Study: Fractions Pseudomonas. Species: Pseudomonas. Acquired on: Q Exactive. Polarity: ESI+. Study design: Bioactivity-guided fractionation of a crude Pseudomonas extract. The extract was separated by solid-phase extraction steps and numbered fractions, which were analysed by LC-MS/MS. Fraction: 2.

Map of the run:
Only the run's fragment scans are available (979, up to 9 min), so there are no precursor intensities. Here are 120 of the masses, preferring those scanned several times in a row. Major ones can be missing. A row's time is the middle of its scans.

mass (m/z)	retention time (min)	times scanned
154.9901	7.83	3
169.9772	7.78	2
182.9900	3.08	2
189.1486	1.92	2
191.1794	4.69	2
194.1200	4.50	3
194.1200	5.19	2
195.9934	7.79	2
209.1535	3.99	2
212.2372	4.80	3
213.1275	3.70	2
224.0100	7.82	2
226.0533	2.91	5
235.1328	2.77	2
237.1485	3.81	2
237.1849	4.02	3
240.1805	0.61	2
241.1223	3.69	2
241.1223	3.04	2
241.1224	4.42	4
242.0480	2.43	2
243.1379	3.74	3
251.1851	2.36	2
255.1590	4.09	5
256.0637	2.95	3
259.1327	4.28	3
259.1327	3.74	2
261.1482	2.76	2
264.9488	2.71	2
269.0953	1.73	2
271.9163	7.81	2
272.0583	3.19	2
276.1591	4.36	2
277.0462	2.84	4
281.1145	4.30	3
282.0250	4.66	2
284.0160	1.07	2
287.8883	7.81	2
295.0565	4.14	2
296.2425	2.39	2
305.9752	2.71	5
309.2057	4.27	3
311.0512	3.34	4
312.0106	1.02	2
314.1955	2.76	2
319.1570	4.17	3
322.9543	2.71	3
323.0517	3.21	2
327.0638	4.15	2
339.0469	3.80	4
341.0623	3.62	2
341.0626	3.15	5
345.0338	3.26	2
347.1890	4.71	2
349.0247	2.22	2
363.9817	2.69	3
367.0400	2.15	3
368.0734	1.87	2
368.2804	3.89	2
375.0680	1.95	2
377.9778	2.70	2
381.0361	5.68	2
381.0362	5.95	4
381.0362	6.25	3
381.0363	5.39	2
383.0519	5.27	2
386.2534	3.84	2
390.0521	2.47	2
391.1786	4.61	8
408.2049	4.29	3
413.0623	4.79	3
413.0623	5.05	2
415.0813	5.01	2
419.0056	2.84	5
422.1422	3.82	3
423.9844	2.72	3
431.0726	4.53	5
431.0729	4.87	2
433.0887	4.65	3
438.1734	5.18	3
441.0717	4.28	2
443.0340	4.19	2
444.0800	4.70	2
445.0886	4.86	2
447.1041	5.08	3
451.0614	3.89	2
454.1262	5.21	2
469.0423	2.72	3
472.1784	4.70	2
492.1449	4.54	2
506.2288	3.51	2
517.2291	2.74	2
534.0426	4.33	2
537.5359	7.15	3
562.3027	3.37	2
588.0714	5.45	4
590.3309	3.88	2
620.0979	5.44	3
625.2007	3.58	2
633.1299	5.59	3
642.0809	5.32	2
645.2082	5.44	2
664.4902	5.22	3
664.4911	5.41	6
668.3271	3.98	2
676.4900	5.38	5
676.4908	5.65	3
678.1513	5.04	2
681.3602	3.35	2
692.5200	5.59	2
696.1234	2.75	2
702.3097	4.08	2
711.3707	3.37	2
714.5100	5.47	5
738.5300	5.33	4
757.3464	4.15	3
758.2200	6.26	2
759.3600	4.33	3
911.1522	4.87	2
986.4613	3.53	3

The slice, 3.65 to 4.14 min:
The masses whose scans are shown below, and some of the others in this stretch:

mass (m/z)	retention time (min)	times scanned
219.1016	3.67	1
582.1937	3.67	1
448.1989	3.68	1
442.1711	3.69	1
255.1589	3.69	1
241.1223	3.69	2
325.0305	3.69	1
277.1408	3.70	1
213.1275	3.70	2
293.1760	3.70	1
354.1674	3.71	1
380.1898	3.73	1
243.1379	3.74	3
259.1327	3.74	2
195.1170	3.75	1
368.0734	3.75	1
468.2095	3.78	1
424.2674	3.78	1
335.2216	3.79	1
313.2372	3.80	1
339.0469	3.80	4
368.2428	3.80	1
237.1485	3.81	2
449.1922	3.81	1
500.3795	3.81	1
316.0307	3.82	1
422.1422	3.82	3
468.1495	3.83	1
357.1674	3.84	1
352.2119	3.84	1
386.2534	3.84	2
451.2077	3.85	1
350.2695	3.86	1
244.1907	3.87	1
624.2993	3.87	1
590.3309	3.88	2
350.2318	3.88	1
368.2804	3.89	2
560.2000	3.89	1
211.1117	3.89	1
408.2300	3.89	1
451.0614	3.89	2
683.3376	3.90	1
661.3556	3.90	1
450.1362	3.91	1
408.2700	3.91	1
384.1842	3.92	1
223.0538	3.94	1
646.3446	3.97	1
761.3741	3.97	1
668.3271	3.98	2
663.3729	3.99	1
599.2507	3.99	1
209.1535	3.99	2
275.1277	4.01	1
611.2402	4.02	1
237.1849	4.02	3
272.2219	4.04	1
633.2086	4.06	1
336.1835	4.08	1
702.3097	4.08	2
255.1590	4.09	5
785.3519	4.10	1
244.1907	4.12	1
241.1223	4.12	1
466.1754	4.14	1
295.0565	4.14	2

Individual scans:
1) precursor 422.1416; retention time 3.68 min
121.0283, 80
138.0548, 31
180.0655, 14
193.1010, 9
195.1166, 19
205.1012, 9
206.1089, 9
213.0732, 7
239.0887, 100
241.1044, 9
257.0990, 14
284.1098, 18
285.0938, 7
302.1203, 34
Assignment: Tentative composition C24H24NO4S+. Confidence 0.65.
Annotated peaks: 121.0283 = C7H5O2+ | 138.0548 = C7H8NO2+ | 180.0655 = C9H10NO3+ | 193.1010 = C15H13+ | 195.1166 = C15H15+ | 205.1012 = C16H13+ | 213.0732 = C14H13S+ | 239.0887 = C16H15S+ | 241.1044 = C16H17S+ | 257.0990 = C16H17OS+ | 284.1098 = C17H18NOS+ | 285.0938 = C17H17O2S+ | 302.1203 = C17H20NO2S+

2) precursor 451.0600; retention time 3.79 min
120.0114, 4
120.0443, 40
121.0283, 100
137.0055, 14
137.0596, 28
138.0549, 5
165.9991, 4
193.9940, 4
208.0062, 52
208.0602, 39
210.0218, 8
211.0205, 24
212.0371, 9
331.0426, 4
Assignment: Tentative formulas, best first: C22H15N2O7S+, score 0.33. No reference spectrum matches.

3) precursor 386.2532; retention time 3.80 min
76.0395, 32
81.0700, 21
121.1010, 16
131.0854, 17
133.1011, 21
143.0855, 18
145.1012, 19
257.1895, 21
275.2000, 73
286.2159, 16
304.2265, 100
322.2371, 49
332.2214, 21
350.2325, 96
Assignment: Ion C20H36NO6+, likely [M+H]+ of C20H35NO6; structure open. Confidence 0.95. Class: Carboxylic acids and derivatives.
Annotated peaks: 76.0395 = C2H6NO2+ | 81.0700 = C6H9+ | 121.1010 = C9H13+ | 131.0854 = C10H11+ | 133.1011 = C10H13+ | 143.0855 = C11H11+ | 145.1012 = C11H13+ | 257.1895 = C18H25O+ | 275.2000 = C18H27O2+ | 286.2159 = C19H28NO+ | 304.2265 = C19H30NO2+ | 322.2371 = C19H32NO3+ (loss of CH2O2 + H2O) | 332.2214 = C20H30NO3+ (loss of 3 H2O) | 350.2325 = C20H32NO4+ (loss of 2 H2O)

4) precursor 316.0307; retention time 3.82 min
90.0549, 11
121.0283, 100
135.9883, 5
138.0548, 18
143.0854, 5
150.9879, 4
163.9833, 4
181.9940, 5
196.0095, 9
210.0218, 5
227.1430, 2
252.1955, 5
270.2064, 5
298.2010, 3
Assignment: Tentative composition C12H14NO5S2+. Confidence 0.64.
Annotated peaks: 90.0549 = C3H8NO2+ | 121.0283 = C7H5O2+ | 135.9883 = C3H6NOS2+ | 138.0548 = C7H8NO2+ | 143.0854 = C11H11+ | 181.9940 = C4H8NO3S2+ | 196.0095 = C5H10NO3S2+ | 210.0218 = C9H8NO3S+

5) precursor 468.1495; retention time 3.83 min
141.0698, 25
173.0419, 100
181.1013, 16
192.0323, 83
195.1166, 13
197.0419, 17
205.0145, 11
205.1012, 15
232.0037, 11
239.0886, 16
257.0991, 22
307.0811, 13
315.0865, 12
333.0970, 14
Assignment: By mass alone: 141.0698 C11H9+. Formula: undetermined. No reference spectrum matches.

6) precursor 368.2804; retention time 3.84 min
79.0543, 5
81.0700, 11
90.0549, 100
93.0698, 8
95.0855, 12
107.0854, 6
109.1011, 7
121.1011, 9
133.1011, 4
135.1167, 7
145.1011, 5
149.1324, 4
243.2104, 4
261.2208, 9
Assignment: The ion is C21H38NO4+. Confidence 1.00. Class: Carboxylic acids and derivatives.
Annotated peaks: 79.0543 = C6H7+ | 81.0700 = C6H9+ | 90.0549 = C3H8NO2+ | 93.0698 = C7H9+ | 95.0855 = C7H11+ | 107.0854 = C8H11+ | 109.1011 = C8H13+ | 121.1011 = C9H13+ | 133.1011 = C10H13+ | 135.1167 = C10H15+ | 145.1011 = C11H13+ | 149.1324 = C11H17+ | 243.2104 = C18H27+ | 261.2208 = C18H29O+

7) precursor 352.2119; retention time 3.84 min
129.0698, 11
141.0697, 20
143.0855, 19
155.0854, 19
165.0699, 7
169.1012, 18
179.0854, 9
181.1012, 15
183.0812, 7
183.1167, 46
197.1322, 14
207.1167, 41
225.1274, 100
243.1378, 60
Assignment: Tentative composition C19H30NO5+. Confidence 0.88.
Annotated peaks: 129.0698 = C10H9+ | 141.0697 = C11H9+ | 143.0855 = C11H11+ | 155.0854 = C12H11+ | 165.0699 = C13H9+ | 169.1012 = C13H13+ | 179.0854 = C14H11+ | 181.1012 = C14H13+ | 183.0812 = C13H11O+ | 183.1167 = C14H15+ | 207.1167 = C16H15+ | 225.1274 = C16H17O+ | 243.1378 = C16H19O2+

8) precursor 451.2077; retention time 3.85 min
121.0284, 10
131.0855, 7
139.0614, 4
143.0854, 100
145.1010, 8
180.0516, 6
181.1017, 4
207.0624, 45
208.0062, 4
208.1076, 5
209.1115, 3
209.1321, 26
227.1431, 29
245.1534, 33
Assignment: By mass alone: 145.1010 C11H13+, 143.0854 C11H11+, 131.0855 C10H11+. Formula: undetermined. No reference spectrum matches.

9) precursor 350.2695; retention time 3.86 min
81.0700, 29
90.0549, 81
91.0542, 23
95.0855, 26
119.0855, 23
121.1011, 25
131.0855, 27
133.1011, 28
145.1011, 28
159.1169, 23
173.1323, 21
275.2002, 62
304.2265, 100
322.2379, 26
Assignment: Tentatively the lipid FA 18:3 amide of alanine (C21H35NO3, [M+H]+). Confidence 0.57.
Annotated peaks: 81.0700 = C6H9+ | 90.0549 = C3H8NO2+ | 91.0542 = C7H7+ | 95.0855 = C7H11+ | 119.0855 = C9H11+ | 121.1011 = C9H13+ | 131.0855 = C10H11+ | 133.1011 = C10H13+ | 145.1011 = C11H13+ | 159.1169 = C12H15+ | 173.1323 = C13H17+ | 275.2002 = C18H27O2+ (loss of C3H9NO) | 304.2265 = C19H30NO2+ (loss of C2H6O) | 322.2379 = C19H32NO3+ (loss of C2H4)

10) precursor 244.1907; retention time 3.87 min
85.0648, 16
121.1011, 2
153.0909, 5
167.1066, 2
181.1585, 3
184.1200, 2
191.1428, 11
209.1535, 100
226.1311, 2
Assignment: Ion C13H26NO3+, likely [M+NH4]+ of C13H22O3; structure open. Confidence 0.98.
Annotated peaks: 85.0648 = C5H9O+ | 191.1428 = C13H19O+ (loss of 2 H2O + NH3) | 209.1535 = C13H21O2+ (loss of H2O + NH3)

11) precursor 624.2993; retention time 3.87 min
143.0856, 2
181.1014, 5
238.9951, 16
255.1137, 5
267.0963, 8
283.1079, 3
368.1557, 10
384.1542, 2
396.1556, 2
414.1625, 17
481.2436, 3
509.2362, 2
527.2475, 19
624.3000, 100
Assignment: Tentative composition C30H43N5NaO8+. Confidence 0.64.
Annotated peaks: 143.0856 = C11H11+ | 181.1014 = C14H13+ | 368.1557 = C15H22N5O6+ | 396.1556 = C21H22N3O5+ | 509.2362 = C25H34N4NaO6+ | 624.3000 = precursor

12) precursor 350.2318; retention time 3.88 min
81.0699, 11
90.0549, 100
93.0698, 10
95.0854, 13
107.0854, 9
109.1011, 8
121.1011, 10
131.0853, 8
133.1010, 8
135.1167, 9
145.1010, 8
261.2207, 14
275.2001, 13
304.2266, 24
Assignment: Elutes with scan 3, and the two masses fit one molecule, C20H35NO6, as [M+H]+ there and [M+H-2H2O]+ here. The ion is then C20H32NO4+.
Annotated peaks: 81.0699 = C6H9+ | 90.0549 = C3H8NO2+ | 93.0698 = C7H9+ | 95.0854 = C7H11+ | 107.0854 = C8H11+ | 109.1011 = C8H13+ | 121.1011 = C9H13+ | 131.0853 = C10H11+ | 133.1010 = C10H13+ | 135.1167 = C10H15+ | 145.1010 = C11H13+ | 261.2207 = C18H29O+ (loss of C2H3NO3) | 275.2001 = C18H27O2+ (loss of C2H5NO2) | 304.2266 = C19H30NO2+ (loss of CH2O2)

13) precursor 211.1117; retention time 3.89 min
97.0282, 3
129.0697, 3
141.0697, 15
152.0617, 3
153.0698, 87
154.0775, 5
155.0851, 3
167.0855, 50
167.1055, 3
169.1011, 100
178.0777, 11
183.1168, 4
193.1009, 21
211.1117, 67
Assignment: The ion is C15H15O+. Confidence 1.00.
Annotated peaks: 141.0697 = C11H9+ (loss of C4H6O) | 153.0698 = C12H9+ (loss of C3H6O) | 167.0855 = C13H11+ (loss of C2H4O) | 169.1011 = C13H13+ (loss of C2H2O) | 178.0777 = C14H10+• | 183.1168 = C14H15+ (loss of CO) | 193.1009 = C15H13+ (loss of H2O) | 211.1117 = precursor

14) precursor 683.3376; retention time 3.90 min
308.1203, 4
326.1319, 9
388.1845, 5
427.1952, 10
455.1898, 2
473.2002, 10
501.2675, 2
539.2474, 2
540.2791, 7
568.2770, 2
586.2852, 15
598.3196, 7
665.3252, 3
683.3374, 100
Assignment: Ion C32H48N6NaO9+, likely [M+Na]+ of C32H48N6O9; structure open. Confidence 0.99.
Annotated peaks: 388.1845 = C18H27N3NaO5+ | 568.2770 = C29H38N5O7+ | 598.3196 = C29H45N5NaO7+ (loss of C3H3NO2) | 665.3252 = C32H46N6NaO8+ (loss of H2O) | 683.3374 = precursor

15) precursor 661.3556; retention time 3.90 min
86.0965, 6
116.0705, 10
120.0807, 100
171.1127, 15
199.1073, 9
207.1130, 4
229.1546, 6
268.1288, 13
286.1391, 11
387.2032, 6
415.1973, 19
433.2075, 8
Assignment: Elutes with scan 14, and the two masses fit one molecule, C32H48N6O9, as [M+Na]+ there and [M+H]+ here. That would make the ion C32H49N6O9+.
Annotated peaks: 86.0965 = C5H12N+ | 116.0705 = C5H10NO2+ | 120.0807 = C8H10N+ | 171.1127 = C8H15N2O2+ | 199.1073 = C9H15N2O3+ | 229.1546 = C11H21N2O3+ | 268.1288 = C12H18N3O4+ | 286.1391 = C12H20N3O5+ | 387.2032 = C20H27N4O4+ | 433.2075 = C21H29N4O6+

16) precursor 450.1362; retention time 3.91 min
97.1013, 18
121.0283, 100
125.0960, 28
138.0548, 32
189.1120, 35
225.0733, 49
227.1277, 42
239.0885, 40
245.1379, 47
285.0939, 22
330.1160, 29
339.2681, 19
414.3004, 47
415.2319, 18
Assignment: By mass alone: 138.0548 C7H8NO2+, 125.0960 C8H13O+, 97.1013 C7H13+. Tentative formulas, best first: C25H24NO5S+, score 0.36; C19H25NNaO10+, score 0.13. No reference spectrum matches.

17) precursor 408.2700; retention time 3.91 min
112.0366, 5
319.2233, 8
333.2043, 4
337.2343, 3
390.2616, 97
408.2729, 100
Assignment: Formula: undetermined. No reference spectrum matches.

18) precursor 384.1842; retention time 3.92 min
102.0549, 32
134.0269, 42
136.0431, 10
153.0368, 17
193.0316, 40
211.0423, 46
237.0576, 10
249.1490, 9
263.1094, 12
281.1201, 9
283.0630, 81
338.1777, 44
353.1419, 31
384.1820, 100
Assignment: Tentative composition C19H30NO5S+. Confidence 0.65.
Annotated peaks: 102.0549 = C4H8NO2+ | 134.0269 = C4H8NO2S+ | 136.0431 = C4H10NO2S+ | 153.0368 = C8H9OS+ | 193.0316 = C10H9O2S+ | 211.0423 = C10H11O3S+ | 237.0576 = C12H13O3S+ | 249.1490 = C15H21O3+ | 263.1094 = C15H19O2S+ | 281.1201 = C15H21O3S+ | 283.0630 = C13H15O5S+ | 338.1777 = C18H28NO3S+ (loss of CH2O2) | 353.1419 = C18H25O5S+ (loss of CH5N) | 384.1820 = precursor

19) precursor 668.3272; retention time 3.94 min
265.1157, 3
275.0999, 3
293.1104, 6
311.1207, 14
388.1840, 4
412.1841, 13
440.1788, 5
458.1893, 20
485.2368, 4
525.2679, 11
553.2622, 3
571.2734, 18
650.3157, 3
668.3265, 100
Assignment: Ion C32H47N5NaO9+, likely [M+Na]+ of C32H47N5O9; structure open. Confidence 1.00. Class: Polypeptides.
Annotated peaks: 265.1157 = C11H18N2NaO4+ | 275.0999 = C12H16N2NaO4+ | 485.2368 = C23H34N4NaO6+ | 525.2679 = C26H38N4NaO6+ | 553.2622 = C27H38N4NaO7+ | 650.3157 = C32H45N5NaO8+ (loss of H2O) | 668.3265 = precursor

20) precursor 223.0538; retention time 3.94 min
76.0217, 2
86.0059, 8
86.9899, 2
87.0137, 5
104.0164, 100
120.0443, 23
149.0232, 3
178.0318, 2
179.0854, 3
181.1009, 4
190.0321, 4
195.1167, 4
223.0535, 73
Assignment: Ion C10H11N2O2S+, likely [M+H]+ of C10H10N2O2S; structure open. Confidence 0.97.
Possible structures for C10H10N2O2S [M+H]+ (probability): 14% pulicatin G, NC(=O)C1CSC(c2ccccc2O)=N1 | 5% ON=CC1CSC(c2ccccc2O)=N1 (in silico) | 81% other
Annotated peaks: 86.0059 = C3H4NS+ | 104.0164 = C3H6NOS+ | 120.0443 = C7H6NO+ | 223.0535 = precursor

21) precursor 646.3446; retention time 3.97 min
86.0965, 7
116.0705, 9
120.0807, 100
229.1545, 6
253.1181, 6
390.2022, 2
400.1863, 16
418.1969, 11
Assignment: Appears at about the same time as scan 19, and the two masses fit one molecule, C32H47N5O9, as [M+Na]+ there and [M+H]+ here. The ion is then C32H48N5O9+.
Annotated peaks: 86.0965 = C5H12N+ | 116.0705 = C5H10NO2+ | 120.0807 = C8H10N+ | 229.1545 = C11H21N2O3+ | 253.1181 = C12H17N2O4+ | 400.1863 = C21H26N3O5+ | 418.1969 = C21H28N3O6+

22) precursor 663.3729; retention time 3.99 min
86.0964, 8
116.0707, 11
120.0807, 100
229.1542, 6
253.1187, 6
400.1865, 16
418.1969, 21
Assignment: Comes out with scan 19, and the two masses fit one molecule, C32H47N5O9, as [M+Na]+ there and [M+NH4]+ here. So this ion is probably C32H51N6O9+.
Annotated peaks: 86.0964 = C5H12N+ | 116.0707 = C5H10NO2+ | 120.0807 = C8H10N+ | 229.1542 = C11H21N2O3+ | 400.1865 = C21H26N3O5+ | 418.1969 = C21H28N3O6+

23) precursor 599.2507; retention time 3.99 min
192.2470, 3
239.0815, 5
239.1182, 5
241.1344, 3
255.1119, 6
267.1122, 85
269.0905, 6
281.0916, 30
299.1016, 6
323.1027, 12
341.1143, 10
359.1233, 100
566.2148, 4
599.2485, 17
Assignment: Ion C33H35N4O7+, likely [M+H]+ of C33H34N4O7; structure open. Confidence 0.89. Class: Tetrapyrroles and derivatives.
Possible structures for C33H34N4O7 [M+H]+ (probability): 20% C=CC1=C(C)C(=O)NC1=Cc1[nH]c(C(=O)c2[nH]c(C=C3NC(=O)C(C)=C3CCC(=O)O)c(CCC(=O)O)c2C)c(C=C)c1C | 19% C=CC1=C(C)C(=Cc2[nH]c(C(=O)c3[nH]c(C=C4NC(=O)C(C)=C4CCC(=O)O)c(CCC(=O)O)c3C)c(C)c2C=C)NC1=O | 61% other
Annotated peaks: 239.0815 = C14H11N2O2+ | 239.1182 = C15H15N2O+ | 255.1119 = C15H15N2O2+ | 267.1122 = C16H15N2O2+ | 281.0916 = C16H13N2O3+ | 299.1016 = C16H15N2O4+ | 323.1027 = C18H15N2O4+ | 341.1143 = C18H17N2O5+ | 359.1233 = C18H19N2O6+ | 599.2485 = precursor

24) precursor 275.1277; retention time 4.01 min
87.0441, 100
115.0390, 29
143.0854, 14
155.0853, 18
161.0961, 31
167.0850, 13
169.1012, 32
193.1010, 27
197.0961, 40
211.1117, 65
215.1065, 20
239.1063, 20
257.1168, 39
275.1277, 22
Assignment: The ion is C16H19O4+. Confidence 1.00.
Annotated peaks: 87.0441 = C4H7O2+ | 115.0390 = C5H7O3+ | 143.0854 = C11H11+ | 155.0853 = C12H11+ | 161.0961 = C11H13O+ | 167.0850 = C13H11+ | 169.1012 = C13H13+ | 193.1010 = C15H13+ | 197.0961 = C14H13O+ (loss of C2H6O3) | 211.1117 = C15H15O+ (loss of CH2O2 + H2O) | 215.1065 = C14H15O2+ (loss of C2H4O2) | 239.1063 = C16H15O2+ (loss of 2 H2O) | 257.1168 = C16H17O3+ (loss of H2O) | 275.1277 = precursor

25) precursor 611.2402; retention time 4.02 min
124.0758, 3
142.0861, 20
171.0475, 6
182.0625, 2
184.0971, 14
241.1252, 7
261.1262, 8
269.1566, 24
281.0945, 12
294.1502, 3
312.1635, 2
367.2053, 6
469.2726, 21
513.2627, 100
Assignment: Losses from the precursor: H3PO4 to 513.2627. By mass alone: 142.0861 C7H12NO2+. Formula: undetermined. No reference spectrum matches.

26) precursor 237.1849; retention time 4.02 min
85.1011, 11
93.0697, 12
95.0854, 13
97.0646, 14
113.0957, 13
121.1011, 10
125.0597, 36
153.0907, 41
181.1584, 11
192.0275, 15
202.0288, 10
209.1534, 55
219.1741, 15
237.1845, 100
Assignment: The ion is C15H25O2+. Confidence 1.00.
Annotated peaks: 85.1011 = C6H13+ | 93.0697 = C7H9+ | 95.0854 = C7H11+ | 97.0646 = C6H9O+ | 113.0957 = C7H13O+ | 121.1011 = C9H13+ | 125.0597 = C7H9O2+ | 153.0907 = C9H13O2+ (loss of C6H12) | 181.1584 = C12H21O+ (loss of C3H4O) | 209.1534 = C13H21O2+ (loss of C2H4) | 219.1741 = C15H23O+ (loss of H2O) | 237.1845 = precursor

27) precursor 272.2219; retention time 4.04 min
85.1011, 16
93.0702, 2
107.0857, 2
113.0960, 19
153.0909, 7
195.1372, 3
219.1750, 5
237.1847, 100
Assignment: Ion C15H30NO3+, likely [M+NH4]+ of C15H26O3; structure open. Confidence 0.98.
Annotated peaks: 85.1011 = C6H13+ | 113.0960 = C7H13O+ | 219.1750 = C15H23O+ (loss of 2 H2O + NH3) | 237.1847 = C15H25O2+ (loss of H2O + NH3)

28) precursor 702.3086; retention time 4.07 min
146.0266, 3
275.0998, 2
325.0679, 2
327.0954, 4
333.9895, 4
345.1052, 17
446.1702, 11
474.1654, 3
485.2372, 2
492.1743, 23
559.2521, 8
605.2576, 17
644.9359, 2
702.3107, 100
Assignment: Ion C35H45N5NaO9+, likely [M+Na]+ of C35H45N5O9; structure open. Confidence 0.96. Class: Carboxylic acids and derivatives.
Annotated peaks: 275.0998 = C12H16N2NaO4+ | 327.0954 = C15H16N2NaO5+ | 559.2521 = C29H36N4NaO6+ | 702.3107 = precursor

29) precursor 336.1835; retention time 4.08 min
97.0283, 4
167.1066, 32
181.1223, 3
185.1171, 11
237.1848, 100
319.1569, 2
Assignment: Formula only (level 4): ion C15H30NO5S+; adduct uncertain.
Annotated peaks: 167.1066 = C10H15O2+ | 185.1171 = C10H17O3+ | 237.1848 = C15H25O2+

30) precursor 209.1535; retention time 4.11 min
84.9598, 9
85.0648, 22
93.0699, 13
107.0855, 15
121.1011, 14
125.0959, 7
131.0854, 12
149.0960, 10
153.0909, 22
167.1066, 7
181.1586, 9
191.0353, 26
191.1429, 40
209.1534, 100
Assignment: The ion is C13H21O2+. Confidence 1.00.
Annotated peaks: 85.0648 = C5H9O+ | 93.0699 = C7H9+ | 107.0855 = C8H11+ | 121.1011 = C9H13+ (loss of C4H8O2) | 125.0959 = C8H13O+ (loss of C5H8O) | 131.0854 = C10H11+ | 149.0960 = C10H13O+ (loss of C3H8O) | 153.0909 = C9H13O2+ (loss of C4H8) | 167.1066 = C10H15O2+ (loss of C3H6) | 181.1586 = C12H21O+ (loss of CO) | 191.1429 = C13H19O+ (loss of H2O) | 209.1534 = precursor

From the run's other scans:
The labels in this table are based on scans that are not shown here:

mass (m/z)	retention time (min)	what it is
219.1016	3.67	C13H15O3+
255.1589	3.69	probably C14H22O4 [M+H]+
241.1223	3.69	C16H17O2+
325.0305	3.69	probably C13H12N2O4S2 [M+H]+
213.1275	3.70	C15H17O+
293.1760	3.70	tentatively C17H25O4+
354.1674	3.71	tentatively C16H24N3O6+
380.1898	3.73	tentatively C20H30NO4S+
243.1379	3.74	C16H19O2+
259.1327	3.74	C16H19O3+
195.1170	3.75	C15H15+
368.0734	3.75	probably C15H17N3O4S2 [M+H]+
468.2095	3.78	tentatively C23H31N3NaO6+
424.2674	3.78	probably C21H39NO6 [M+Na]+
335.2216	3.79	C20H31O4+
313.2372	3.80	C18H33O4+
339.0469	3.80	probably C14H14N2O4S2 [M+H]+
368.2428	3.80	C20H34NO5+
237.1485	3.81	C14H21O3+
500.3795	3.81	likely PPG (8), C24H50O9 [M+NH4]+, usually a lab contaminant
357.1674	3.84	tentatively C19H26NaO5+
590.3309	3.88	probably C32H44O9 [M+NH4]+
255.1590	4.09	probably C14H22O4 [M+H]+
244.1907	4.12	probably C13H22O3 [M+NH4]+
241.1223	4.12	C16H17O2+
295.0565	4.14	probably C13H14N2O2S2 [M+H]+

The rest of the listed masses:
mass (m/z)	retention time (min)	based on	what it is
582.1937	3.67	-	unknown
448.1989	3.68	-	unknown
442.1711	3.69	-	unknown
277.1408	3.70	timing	probably [M+Na]+ of the molecule that gives 255.1589 (C14H22O4)
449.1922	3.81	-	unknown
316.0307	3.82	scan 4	tentatively C12H14NO5S2+
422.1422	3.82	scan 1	tentatively C24H24NO4S+
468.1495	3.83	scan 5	unknown
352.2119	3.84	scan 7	tentatively C19H30NO5+
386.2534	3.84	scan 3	probably C20H35NO6 [M+H]+
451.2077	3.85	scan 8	unknown
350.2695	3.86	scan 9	tentatively FA 18:3 amide of alanine, C21H35NO3 [M+H]+
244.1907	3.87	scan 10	probably C13H22O3 [M+NH4]+
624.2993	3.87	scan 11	tentatively C30H43N5NaO8+
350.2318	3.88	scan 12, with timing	probably [M+H-2H2O]+ of the molecule that gives 386.2534 (C20H35NO6)
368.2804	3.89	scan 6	C21H38NO4+
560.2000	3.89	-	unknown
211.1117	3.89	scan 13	C15H15O+
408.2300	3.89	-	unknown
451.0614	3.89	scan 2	unknown
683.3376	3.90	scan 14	probably C32H48N6O9 [M+Na]+
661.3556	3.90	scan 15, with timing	probably [M+H]+ of the molecule that gives 683.3376 (C32H48N6O9)
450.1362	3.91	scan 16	unknown
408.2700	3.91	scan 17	unknown
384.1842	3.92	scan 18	tentatively C19H30NO5S+
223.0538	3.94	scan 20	probably C10H10N2O2S [M+H]+
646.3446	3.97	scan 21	probably C32H47N5O9 [M+H]+
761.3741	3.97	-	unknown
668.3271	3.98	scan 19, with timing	probably [M+Na]+ of the molecule that gives 646.3446 (C32H47N5O9)
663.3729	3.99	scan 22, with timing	probably [M+NH4]+ of the molecule that gives 646.3446 (C32H47N5O9)
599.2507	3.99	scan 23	probably C33H34N4O7 [M+H]+
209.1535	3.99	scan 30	C13H21O2+
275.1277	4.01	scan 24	C16H19O4+
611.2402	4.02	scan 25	unknown
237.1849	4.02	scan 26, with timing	probably [M+H-H2O]+ of the molecule that gives 272.2219 (C15H26O3)
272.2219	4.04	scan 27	probably C15H26O3 [M+NH4]+
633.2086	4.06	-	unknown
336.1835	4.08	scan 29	C15H30NO5S+
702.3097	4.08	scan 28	probably C35H45N5O9 [M+Na]+
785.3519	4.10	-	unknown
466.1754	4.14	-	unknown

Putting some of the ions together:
- At 3.69 min, 2 masses probably come from one molecule, C14H22O4: 255.1589 [M+H]+ and 277.1408 [M+Na]+.
- At 3.84 min, 2 masses probably come from one molecule, C20H35NO6: 386.2534 [M+H]+ and 350.2318 [M+H-2H2O]+.
- At 3.90 min, 2 masses probably come from one molecule, C32H48N6O9: 683.3376 [M+Na]+ and 661.3556 [M+H]+.
- At 3.97 min, 3 masses probably come from one molecule, C32H47N5O9: 646.3446 [M+H]+, 668.3271 [M+Na]+ and 663.3729 [M+NH4]+.
- At 4.04 min, 2 masses probably come from one molecule, C15H26O3: 272.2219 [M+NH4]+ and 237.1849 [M+H-H2O]+.